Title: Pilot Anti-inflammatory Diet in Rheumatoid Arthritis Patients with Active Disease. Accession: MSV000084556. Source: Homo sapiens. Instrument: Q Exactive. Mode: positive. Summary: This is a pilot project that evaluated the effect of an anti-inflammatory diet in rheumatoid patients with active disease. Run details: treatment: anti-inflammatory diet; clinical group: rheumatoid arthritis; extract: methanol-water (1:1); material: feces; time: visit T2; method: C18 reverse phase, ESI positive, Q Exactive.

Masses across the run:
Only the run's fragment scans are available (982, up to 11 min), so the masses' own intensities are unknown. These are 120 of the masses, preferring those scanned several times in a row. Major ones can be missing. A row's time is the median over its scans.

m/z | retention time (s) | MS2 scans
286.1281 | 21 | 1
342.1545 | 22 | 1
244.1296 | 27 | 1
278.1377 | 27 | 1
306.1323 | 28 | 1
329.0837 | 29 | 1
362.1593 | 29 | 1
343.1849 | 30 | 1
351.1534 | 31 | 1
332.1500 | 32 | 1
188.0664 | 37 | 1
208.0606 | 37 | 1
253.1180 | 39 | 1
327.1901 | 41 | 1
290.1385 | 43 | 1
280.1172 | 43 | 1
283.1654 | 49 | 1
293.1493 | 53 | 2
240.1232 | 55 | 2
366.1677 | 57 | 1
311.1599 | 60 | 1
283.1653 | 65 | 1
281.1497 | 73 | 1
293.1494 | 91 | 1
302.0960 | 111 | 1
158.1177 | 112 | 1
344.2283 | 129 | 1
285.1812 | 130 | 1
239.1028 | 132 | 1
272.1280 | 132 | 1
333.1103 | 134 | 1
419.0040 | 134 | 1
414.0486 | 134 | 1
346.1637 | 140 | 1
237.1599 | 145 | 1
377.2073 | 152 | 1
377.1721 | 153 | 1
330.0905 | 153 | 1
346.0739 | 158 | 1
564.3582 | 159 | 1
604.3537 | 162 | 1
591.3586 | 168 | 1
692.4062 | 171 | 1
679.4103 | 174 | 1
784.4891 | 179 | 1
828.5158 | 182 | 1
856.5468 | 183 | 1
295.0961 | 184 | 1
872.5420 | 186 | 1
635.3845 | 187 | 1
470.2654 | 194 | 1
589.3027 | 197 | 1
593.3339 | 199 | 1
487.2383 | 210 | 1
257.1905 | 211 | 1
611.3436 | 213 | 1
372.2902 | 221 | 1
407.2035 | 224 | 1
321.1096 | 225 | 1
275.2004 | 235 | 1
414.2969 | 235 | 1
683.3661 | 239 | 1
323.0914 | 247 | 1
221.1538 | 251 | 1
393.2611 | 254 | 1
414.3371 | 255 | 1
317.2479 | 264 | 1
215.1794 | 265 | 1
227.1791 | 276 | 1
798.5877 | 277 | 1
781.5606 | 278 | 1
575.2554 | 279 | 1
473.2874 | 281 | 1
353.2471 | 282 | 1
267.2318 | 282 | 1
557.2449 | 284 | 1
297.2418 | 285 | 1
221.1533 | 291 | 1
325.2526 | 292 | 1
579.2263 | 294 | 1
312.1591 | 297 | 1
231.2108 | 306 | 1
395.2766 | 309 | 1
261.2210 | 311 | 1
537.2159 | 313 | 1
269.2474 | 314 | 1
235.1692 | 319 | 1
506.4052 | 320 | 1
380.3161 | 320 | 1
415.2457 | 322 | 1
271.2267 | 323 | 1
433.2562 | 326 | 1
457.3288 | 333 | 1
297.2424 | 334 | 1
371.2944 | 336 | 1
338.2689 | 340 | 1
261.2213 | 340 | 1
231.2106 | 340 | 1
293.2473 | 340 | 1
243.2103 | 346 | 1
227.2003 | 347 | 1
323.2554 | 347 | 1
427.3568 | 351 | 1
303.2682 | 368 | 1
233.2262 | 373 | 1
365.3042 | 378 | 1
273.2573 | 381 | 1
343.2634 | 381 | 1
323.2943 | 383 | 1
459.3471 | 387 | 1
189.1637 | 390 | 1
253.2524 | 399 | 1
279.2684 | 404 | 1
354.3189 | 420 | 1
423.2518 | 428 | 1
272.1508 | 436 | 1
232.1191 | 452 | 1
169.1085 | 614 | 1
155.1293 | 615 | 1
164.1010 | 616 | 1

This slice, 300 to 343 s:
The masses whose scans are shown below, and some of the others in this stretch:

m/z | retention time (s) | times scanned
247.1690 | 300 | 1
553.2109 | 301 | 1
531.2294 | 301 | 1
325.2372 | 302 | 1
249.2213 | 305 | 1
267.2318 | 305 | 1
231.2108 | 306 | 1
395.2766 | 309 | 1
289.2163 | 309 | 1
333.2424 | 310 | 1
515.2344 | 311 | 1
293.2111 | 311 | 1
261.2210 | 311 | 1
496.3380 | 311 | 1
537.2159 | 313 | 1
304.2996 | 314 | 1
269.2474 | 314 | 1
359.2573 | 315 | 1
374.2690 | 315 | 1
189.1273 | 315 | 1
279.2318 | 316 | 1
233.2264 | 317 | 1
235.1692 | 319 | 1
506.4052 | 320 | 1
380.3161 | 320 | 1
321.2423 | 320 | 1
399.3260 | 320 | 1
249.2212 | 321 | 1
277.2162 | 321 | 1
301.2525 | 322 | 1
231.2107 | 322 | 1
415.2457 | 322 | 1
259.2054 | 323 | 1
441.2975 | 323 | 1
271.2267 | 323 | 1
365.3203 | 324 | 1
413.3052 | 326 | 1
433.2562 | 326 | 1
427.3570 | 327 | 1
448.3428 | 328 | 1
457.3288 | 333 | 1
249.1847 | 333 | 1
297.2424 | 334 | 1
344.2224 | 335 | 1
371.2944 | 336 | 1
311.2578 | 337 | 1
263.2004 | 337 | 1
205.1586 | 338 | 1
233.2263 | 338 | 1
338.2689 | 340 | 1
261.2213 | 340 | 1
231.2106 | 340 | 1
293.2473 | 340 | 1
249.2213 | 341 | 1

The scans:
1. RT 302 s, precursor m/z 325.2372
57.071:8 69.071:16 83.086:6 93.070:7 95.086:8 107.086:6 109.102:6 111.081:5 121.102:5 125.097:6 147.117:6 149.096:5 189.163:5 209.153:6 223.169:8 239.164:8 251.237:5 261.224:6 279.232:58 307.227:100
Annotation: Ion C19H33O4+, likely [M+H]+ of C19H32O4; structure open.
Peaks:
  57.071 C4H9+
  69.071 C5H9+
  83.086 C6H11+
  93.070 C7H9+
  95.086 C7H11+
  107.086 C8H11+
  109.102 C8H13+
  111.081 C7H11O+
  121.102 C9H13+
  125.097 C8H13O+
  147.117 C11H15+
  149.096 C10H13O+
  209.153 C13H21O2+
  239.164 C14H23O3+
  251.237 C17H31O+
  279.232 C18H31O2+
  307.227 C19H31O3+

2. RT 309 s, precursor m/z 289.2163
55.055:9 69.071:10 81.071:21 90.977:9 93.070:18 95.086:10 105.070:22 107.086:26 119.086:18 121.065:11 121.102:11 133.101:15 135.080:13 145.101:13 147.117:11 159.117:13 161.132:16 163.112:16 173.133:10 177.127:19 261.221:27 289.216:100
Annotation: Ion formula C19H29O2+; adduct and structure open.
Peaks:
  55.055 C4H7+
  69.071 C5H9+
  81.071 C6H9+
  93.070 C7H9+
  95.086 C7H11+
  105.070 C8H9+
  107.086 C8H11+
  119.086 C9H11+
  121.065 C8H9O+
  121.102 C9H13+
  133.101 C10H13+
  135.080 C9H11O+
  145.101 C11H13+
  147.117 C11H15+
  159.117 C12H15+
  161.132 C12H17+
  163.112 C11H15O+
  173.133 C13H17+
  177.127 C12H17O+
  261.221 C18H29O+
  289.216 precursor

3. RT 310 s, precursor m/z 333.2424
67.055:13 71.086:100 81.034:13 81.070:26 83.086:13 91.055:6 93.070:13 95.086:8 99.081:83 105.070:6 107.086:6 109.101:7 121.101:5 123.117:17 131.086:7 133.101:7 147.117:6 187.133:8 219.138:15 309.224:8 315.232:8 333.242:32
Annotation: Ion formula C21H33O3+; adduct and structure open.
Peaks:
  67.055 C5H7+
  71.086 C5H11+
  81.034 C5H5O+
  81.070 C6H9+
  83.086 C6H11+
  93.070 C7H9+
  95.086 C7H11+
  99.081 C6H11O+
  105.070 C8H9+
  107.086 C8H11+
  109.101 C8H13+
  121.101 C9H13+
  123.117 C9H15+
  131.086 C10H11+
  133.101 C10H13+
  147.117 C11H15+
  187.133 C10H19O3+
  219.138 C14H19O2+
  315.232 C21H31O2+
  333.242 precursor

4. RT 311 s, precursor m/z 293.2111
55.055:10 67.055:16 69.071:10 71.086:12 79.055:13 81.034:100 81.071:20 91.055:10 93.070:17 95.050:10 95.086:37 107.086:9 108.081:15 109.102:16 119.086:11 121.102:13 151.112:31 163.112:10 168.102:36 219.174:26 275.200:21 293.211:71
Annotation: Ion formula C18H29O3+; adduct and structure open.
Peaks:
  55.055 C4H7+
  67.055 C5H7+
  69.071 C5H9+
  71.086 C5H11+
  79.055 C6H7+
  81.034 C5H5O+
  81.071 C6H9+
  91.055 C7H7+
  93.070 C7H9+
  95.050 C6H7O+
  95.086 C7H11+
  107.086 C8H11+
  109.102 C8H13+
  119.086 C9H11+
  121.102 C9H13+
  151.112 C10H15O+
  163.112 C11H15O+
  219.174 C15H23O+
  275.200 C18H27O2+
  293.211 precursor

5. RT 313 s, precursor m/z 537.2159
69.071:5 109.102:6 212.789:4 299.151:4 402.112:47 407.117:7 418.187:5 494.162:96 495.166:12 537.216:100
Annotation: Ion C31H31FN2NaO4+, likely [M+Na]+ of C31H31FN2O4; structure open. This ion alone may not settle the call.
Peaks:
  69.071 C5H9+
  109.102 C8H13+
  407.117 C24H17FN2NaO2+
  494.162 C28H24FN2NaO4+•
  537.216 precursor

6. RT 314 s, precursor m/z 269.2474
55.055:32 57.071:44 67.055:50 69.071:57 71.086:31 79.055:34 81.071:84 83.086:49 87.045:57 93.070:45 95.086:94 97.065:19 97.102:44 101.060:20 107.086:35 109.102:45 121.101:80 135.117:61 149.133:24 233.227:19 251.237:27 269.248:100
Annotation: Ion formula C17H33O2+; adduct and structure open.
Peaks:
  55.055 C4H7+
  57.071 C4H9+
  67.055 C5H7+
  69.071 C5H9+
  71.086 C5H11+
  79.055 C6H7+
  81.071 C6H9+
  83.086 C6H11+
  87.045 C4H7O2+
  93.070 C7H9+
  95.086 C7H11+
  97.065 C6H9O+
  97.102 C7H13+
  101.060 C5H9O2+
  107.086 C8H11+
  109.102 C8H13+
  121.101 C9H13+
  135.117 C10H15+
  233.227 C17H29+
  251.237 C17H31O+
  269.248 precursor

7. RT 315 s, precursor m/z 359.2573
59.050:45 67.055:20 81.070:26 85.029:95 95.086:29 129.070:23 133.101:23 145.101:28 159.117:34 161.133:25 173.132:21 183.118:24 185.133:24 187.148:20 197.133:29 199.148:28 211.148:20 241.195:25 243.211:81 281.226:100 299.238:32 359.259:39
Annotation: Ion formula C23H35O3+; adduct and structure open.
Peaks:
  59.050 C3H7O+
  67.055 C5H7+
  81.070 C6H9+
  85.029 C4H5O2+
  95.086 C7H11+
  129.070 C10H9+
  133.101 C10H13+
  145.101 C11H13+
  159.117 C12H15+
  161.133 C12H17+
  173.132 C13H17+
  183.118 C14H15+
  185.133 C14H17+
  187.148 C14H19+
  197.133 C15H17+
  199.148 C15H19+
  211.148 C16H19+
  241.195 C18H25+
  243.211 C18H27+
  281.226 C21H29+
  299.238 C21H31O+
  359.259 precursor

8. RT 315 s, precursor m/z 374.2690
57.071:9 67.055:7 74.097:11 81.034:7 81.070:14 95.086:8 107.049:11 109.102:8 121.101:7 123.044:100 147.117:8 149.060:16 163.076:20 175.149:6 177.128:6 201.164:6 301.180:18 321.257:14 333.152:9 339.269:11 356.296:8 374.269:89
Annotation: Ion C23H36NO3+, likely [M+H]+ of C23H35NO3; structure open.
Peaks:
  57.071 C4H9+
  67.055 C5H7+
  74.097 C4H12N+
  81.034 C5H5O+
  81.070 C6H9+
  95.086 C7H11+
  107.049 C7H7O+
  109.102 C8H13+
  121.101 C9H13+
  123.044 C7H7O2+
  147.117 C11H15+
  149.060 C9H9O2+
  163.076 C10H11O2+
  175.149 C13H19+
  177.128 C12H17O+
  201.164 C15H21+
  301.180 C19H25O3+
  374.269 precursor
Possible structures for C23H35NO3 [M+H]+ (probability):
  CC(C)CNC(=O)C=CC=CCCCCCCCCc1ccc(O)c(O)c1 (in silico), p=20%
  none of these, p=80%

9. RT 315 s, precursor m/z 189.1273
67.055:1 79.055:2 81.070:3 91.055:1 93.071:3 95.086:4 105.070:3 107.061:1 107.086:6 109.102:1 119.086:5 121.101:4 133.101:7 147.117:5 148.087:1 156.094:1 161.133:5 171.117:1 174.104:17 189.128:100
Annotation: Ion formula C13H17O+; adduct and structure open.
Peaks:
  67.055 C5H7+
  79.055 C6H7+
  81.070 C6H9+
  91.055 C7H7+
  93.071 C7H9+
  95.086 C7H11+
  105.070 C8H9+
  107.086 C8H11+
  109.102 C8H13+
  119.086 C9H11+
  121.101 C9H13+
  133.101 C10H13+
  147.117 C11H15+
  161.133 C12H17+
  171.117 C13H15+
  174.104 C12H14O+•
  189.128 precursor

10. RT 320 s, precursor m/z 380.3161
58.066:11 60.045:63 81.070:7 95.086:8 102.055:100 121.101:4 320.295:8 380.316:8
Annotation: Ion formula C23H42NO3+; adduct and structure open.
Peaks:
  58.066 C3H8N+
  60.045 C2H6NO+
  81.070 C6H9+
  95.086 C7H11+
  102.055 C4H8NO2+
  121.101 C9H13+
  320.295 C21H38NO+
  380.316 precursor

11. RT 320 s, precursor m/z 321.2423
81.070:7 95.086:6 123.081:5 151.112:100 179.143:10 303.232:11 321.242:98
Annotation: Ion formula C20H33O3+; adduct and structure open.
Peaks:
  81.070 C6H9+
  95.086 C7H11+
  123.081 C8H11O+
  151.112 C10H15O+
  179.143 C12H19O+
  303.232 C20H31O2+
  321.242 precursor

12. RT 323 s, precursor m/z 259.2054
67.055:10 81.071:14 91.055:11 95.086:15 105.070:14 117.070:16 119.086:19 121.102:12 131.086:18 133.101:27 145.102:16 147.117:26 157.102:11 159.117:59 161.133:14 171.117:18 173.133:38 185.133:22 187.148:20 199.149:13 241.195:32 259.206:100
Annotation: Ion formula C18H27O+; adduct and structure open.
Peaks:
  67.055 C5H7+
  81.071 C6H9+
  91.055 C7H7+
  95.086 C7H11+
  105.070 C8H9+
  117.070 C9H9+
  119.086 C9H11+
  121.102 C9H13+
  131.086 C10H11+
  133.101 C10H13+
  145.102 C11H13+
  147.117 C11H15+
  157.102 C12H13+
  159.117 C12H15+
  161.133 C12H17+
  171.117 C13H15+
  173.133 C13H17+
  185.133 C14H17+
  187.148 C14H19+
  199.149 C15H19+
  241.195 C18H25+
  259.206 precursor

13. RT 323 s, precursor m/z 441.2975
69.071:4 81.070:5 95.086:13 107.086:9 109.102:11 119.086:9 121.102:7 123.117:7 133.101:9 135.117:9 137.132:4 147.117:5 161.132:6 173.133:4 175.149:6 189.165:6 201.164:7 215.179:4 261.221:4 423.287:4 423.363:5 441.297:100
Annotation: Mass differences fit H2O to 423.287. Tentative formulas, best first: C21H46O7P+, score 0.71; C26H42NaO4+, score 0.11; C23H41N2O6+, score 0.11. If right, neutral C21H45O7P, [M+H]+. Under C21H46O7P+: fragments: 423.287 C21H44O6P+, 215.179 C16H23+, 201.164 C15H21+, 189.165 C14H21+, 175.149 C13H19+, 173.133 C13H17+, 161.132 C12H17+, 147.117 C11H15+, 137.132 C10H17+, 135.117 C10H15+, 133.101 C10H13+, 123.117 C9H15+, 121.102 C9H13+, 119.086 C9H11+, 109.102 C8H13+, 107.086 C8H11+, 95.086 C7H11+, 81.070 C6H9+, 69.071 C5H9+.

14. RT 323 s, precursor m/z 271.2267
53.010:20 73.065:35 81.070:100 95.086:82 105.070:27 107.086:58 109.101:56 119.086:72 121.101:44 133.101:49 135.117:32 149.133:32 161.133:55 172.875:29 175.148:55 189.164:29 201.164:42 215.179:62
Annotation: Ion formula C16H31O3+; adduct and structure open.
Peaks:
  73.065 C4H9O+
  81.070 C6H9+
  95.086 C7H11+
  105.070 C8H9+
  107.086 C8H11+
  109.101 C8H13+
  119.086 C9H11+
  121.101 C9H13+
  133.101 C10H13+
  135.117 C10H15+
  149.133 C11H17+
  175.148 C13H19+
  189.164 C14H21+
  201.164 C15H21+

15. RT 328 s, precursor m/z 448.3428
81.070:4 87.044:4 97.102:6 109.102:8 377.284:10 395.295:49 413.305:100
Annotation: Ion formula C27H46NO4+; adduct and structure open. Likely class: Steroids and steroid derivatives.
Peaks:
  81.070 C6H9+
  87.044 C4H7O2+
  97.102 C7H13+
  109.102 C8H13+
  377.284 C27H37O+
  395.295 C27H39O2+
  413.305 C27H41O3+

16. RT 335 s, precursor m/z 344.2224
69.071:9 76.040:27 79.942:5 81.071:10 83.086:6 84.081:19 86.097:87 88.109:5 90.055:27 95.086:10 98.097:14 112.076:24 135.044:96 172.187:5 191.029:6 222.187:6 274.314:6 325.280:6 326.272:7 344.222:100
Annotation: Ion C21H30NO3+, likely [M+H]+ of C21H29NO3; structure open. Likely class: Benzodioxoles.
Peaks:
  69.071 C5H9+
  76.040 C2H6NO2+
  81.071 C6H9+
  83.086 C6H11+
  84.081 C5H10N+
  86.097 C5H12N+
  90.055 C3H8NO2+
  95.086 C7H11+
  98.097 C6H12N+
  112.076 C6H10NO+
  135.044 C8H7O2+
  344.222 precursor

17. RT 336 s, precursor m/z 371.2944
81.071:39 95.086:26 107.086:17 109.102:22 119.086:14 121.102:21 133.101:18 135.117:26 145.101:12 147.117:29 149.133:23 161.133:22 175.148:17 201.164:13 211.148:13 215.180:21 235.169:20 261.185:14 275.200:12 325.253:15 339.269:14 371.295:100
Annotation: Ion formula C25H39O2+; adduct and structure open. Likely class: Steroids and steroid derivatives.
Peaks:
  81.071 C6H9+
  95.086 C7H11+
  107.086 C8H11+
  109.102 C8H13+
  119.086 C9H11+
  121.102 C9H13+
  133.101 C10H13+
  135.117 C10H15+
  145.101 C11H13+
  147.117 C11H15+
  149.133 C11H17+
  161.133 C12H17+
  175.148 C13H19+
  201.164 C15H21+
  211.148 C16H19+
  215.180 C16H23+
  235.169 C15H23O2+
  261.185 C17H25O2+
  275.200 C18H27O2+
  325.253 C23H33O+
  339.269 C24H35O+
  371.295 precursor

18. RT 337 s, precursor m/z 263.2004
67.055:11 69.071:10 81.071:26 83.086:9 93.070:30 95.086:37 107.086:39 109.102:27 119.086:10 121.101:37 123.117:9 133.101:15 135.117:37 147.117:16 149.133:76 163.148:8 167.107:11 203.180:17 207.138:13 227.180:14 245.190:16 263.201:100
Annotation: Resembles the [M+H-H2O]+ spectrum of 4-hydroxy-6-[2-(2-methyl-1,2,4a,5,6,7,8,8a-octahydronaphthalen-1-yl)ethyl]oxan-2-one (CC1C=CC2CCCCC2C1CCC1CC(O)CC(=O)O1, m/z 275.2006); the precursor differs by -C. Ion formula C17H27O2+. The formula is firmer than the structure.
Peaks:
  67.055 C5H7+
  69.071 C5H9+
  81.071 C6H9+
  83.086 C6H11+
  93.070 C7H9+
  95.086 C7H11+
  107.086 C8H11+
  109.102 C8H13+
  119.086 C9H11+
  121.101 C9H13+
  123.117 C9H15+
  133.101 C10H13+
  135.117 C10H15+
  147.117 C11H15+
  149.133 C11H17+
  167.107 C10H15O2+
  203.180 C15H23+
  207.138 C13H19O2+
  227.180 C17H23+
  245.190 C17H25O+
  263.201 precursor

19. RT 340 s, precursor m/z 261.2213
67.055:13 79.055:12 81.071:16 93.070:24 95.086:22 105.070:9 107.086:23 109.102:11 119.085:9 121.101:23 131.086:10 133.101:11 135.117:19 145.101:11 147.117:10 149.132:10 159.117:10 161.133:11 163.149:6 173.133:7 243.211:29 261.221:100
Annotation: Ion formula C18H29O+; adduct and structure open.
Peaks:
  67.055 C5H7+
  79.055 C6H7+
  81.071 C6H9+
  93.070 C7H9+
  95.086 C7H11+
  105.070 C8H9+
  107.086 C8H11+
  109.102 C8H13+
  119.085 C9H11+
  121.101 C9H13+
  131.086 C10H11+
  133.101 C10H13+
  135.117 C10H15+
  145.101 C11H13+
  147.117 C11H15+
  149.132 C11H17+
  159.117 C12H15+
  161.133 C12H17+
  163.149 C12H19+
  173.133 C13H17+
  243.211 C18H27+
  261.221 precursor

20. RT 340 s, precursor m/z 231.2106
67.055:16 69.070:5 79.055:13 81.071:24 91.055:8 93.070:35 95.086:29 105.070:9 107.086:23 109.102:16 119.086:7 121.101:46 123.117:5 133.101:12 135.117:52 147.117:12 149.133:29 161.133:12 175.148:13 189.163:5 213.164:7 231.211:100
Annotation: Ion formula C17H27+; adduct and structure open.
Peaks:
  67.055 C5H7+
  69.070 C5H9+
  79.055 C6H7+
  81.071 C6H9+
  91.055 C7H7+
  93.070 C7H9+
  95.086 C7H11+
  105.070 C8H9+
  107.086 C8H11+
  109.102 C8H13+
  119.086 C9H11+
  121.101 C9H13+
  123.117 C9H15+
  133.101 C10H13+
  135.117 C10H15+
  147.117 C11H15+
  149.133 C11H17+
  161.133 C12H17+
  175.148 C13H19+
  189.163 C14H21+
  231.211 precursor
Possible structures for C17H28O [M+H-H2O]+ (probability):
  OC1(C2CCC3CCCCC3C2)C2CCCCC21, p=11%
  8-(cyclohepten-1-yl)spiro[4.5]decan-8-ol, OC1(C2=CCCCCC2)CCC2(CCCC2)CC1, p=5%
  di(cycloocten-1-yl)methanol, OC(C1=CCCCCCC1)C1=CCCCCCC1, p=4%
  none of these, p=80%

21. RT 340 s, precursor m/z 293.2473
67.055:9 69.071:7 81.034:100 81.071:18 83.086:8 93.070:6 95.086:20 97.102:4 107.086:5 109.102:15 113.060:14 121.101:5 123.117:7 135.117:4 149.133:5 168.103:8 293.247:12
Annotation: Ion formula C19H33O2+; adduct and structure open.
Peaks:
  67.055 C5H7+
  69.071 C5H9+
  81.034 C5H5O+
  81.071 C6H9+
  83.086 C6H11+
  93.070 C7H9+
  95.086 C7H11+
  97.102 C7H13+
  107.086 C8H11+
  109.102 C8H13+
  113.060 C6H9O2+
  121.101 C9H13+
  123.117 C9H15+
  135.117 C10H15+
  149.133 C11H17+
  293.247 precursor
Possible structures for C19H32O2 [M+H]+ (probability):
  1-hydroxynonadeca-2,5,10-trien-4-one, CCCCCCCCC=CCCCC=CC(=O)C=CCO, p=8%
  none of these, p=92%

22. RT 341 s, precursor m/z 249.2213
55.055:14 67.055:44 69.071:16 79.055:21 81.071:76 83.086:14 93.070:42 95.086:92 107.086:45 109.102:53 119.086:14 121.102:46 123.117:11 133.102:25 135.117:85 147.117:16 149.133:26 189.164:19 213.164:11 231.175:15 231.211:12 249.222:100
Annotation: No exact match. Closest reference: FA 16:1 ([M+H-H2O]+ 237.2213), shifted by +12.0000 (+C). Ion formula C17H29O+. Treat the relationship as a lead only.
Peaks:
  55.055 C4H7+
  67.055 C5H7+
  69.071 C5H9+
  79.055 C6H7+
  81.071 C6H9+
  83.086 C6H11+
  93.070 C7H9+
  95.086 C7H11+
  107.086 C8H11+
  109.102 C8H13+
  119.086 C9H11+
  121.102 C9H13+
  123.117 C9H15+
  133.102 C10H13+
  135.117 C10H15+
  147.117 C11H15+
  149.133 C11H17+
  189.164 C14H21+
  231.211 C17H27+
  249.222 precursor

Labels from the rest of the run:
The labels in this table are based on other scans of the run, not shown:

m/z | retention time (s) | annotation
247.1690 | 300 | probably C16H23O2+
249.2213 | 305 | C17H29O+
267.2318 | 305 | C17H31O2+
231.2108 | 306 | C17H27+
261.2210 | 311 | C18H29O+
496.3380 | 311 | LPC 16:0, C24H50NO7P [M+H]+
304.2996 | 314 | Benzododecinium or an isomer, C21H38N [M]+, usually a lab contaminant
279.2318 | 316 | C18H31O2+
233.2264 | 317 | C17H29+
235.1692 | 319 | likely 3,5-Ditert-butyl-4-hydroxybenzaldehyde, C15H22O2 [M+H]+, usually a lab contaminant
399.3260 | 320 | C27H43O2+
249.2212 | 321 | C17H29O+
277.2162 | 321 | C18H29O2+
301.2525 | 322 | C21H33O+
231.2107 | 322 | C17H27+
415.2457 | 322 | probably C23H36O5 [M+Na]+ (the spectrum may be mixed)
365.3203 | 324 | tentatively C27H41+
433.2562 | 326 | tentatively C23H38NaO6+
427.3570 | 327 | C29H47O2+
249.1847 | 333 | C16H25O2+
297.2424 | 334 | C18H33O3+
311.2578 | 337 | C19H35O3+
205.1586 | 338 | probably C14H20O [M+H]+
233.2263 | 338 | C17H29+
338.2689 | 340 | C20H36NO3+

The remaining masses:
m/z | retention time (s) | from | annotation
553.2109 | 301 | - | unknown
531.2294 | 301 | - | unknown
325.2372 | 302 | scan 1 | probably C19H32O4 [M+H]+
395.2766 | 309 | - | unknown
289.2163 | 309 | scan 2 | C19H29O2+
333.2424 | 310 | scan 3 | C21H33O3+
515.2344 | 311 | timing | probably [M+H]+ of the molecule that gives 537.2159 (C31H31FN2O4)
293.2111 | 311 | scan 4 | C18H29O3+
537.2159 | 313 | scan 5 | probably C31H31FN2O4 [M+Na]+
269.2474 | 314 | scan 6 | C17H33O2+
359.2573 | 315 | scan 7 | C23H35O3+
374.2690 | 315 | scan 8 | probably C23H35NO3 [M+H]+
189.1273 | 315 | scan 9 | C13H17O+
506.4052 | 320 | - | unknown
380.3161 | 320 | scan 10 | C23H42NO3+
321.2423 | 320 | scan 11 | C20H33O3+
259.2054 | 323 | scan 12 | C18H27O+
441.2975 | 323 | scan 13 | unknown
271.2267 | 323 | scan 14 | C16H31O3+
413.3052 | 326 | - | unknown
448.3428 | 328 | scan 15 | C27H46NO4+
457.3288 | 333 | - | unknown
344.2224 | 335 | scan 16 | probably C21H29NO3 [M+H]+
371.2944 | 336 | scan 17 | C25H39O2+
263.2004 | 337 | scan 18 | C17H27O2+
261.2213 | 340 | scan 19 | C18H29O+
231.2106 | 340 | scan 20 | C17H27+
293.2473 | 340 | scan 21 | C19H33O2+
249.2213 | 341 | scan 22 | C17H29O+

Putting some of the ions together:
- At 313 s, 2 masses probably come from one molecule, C31H31FN2O4: 537.2159 [M+Na]+ and 515.2344 [M+H]+.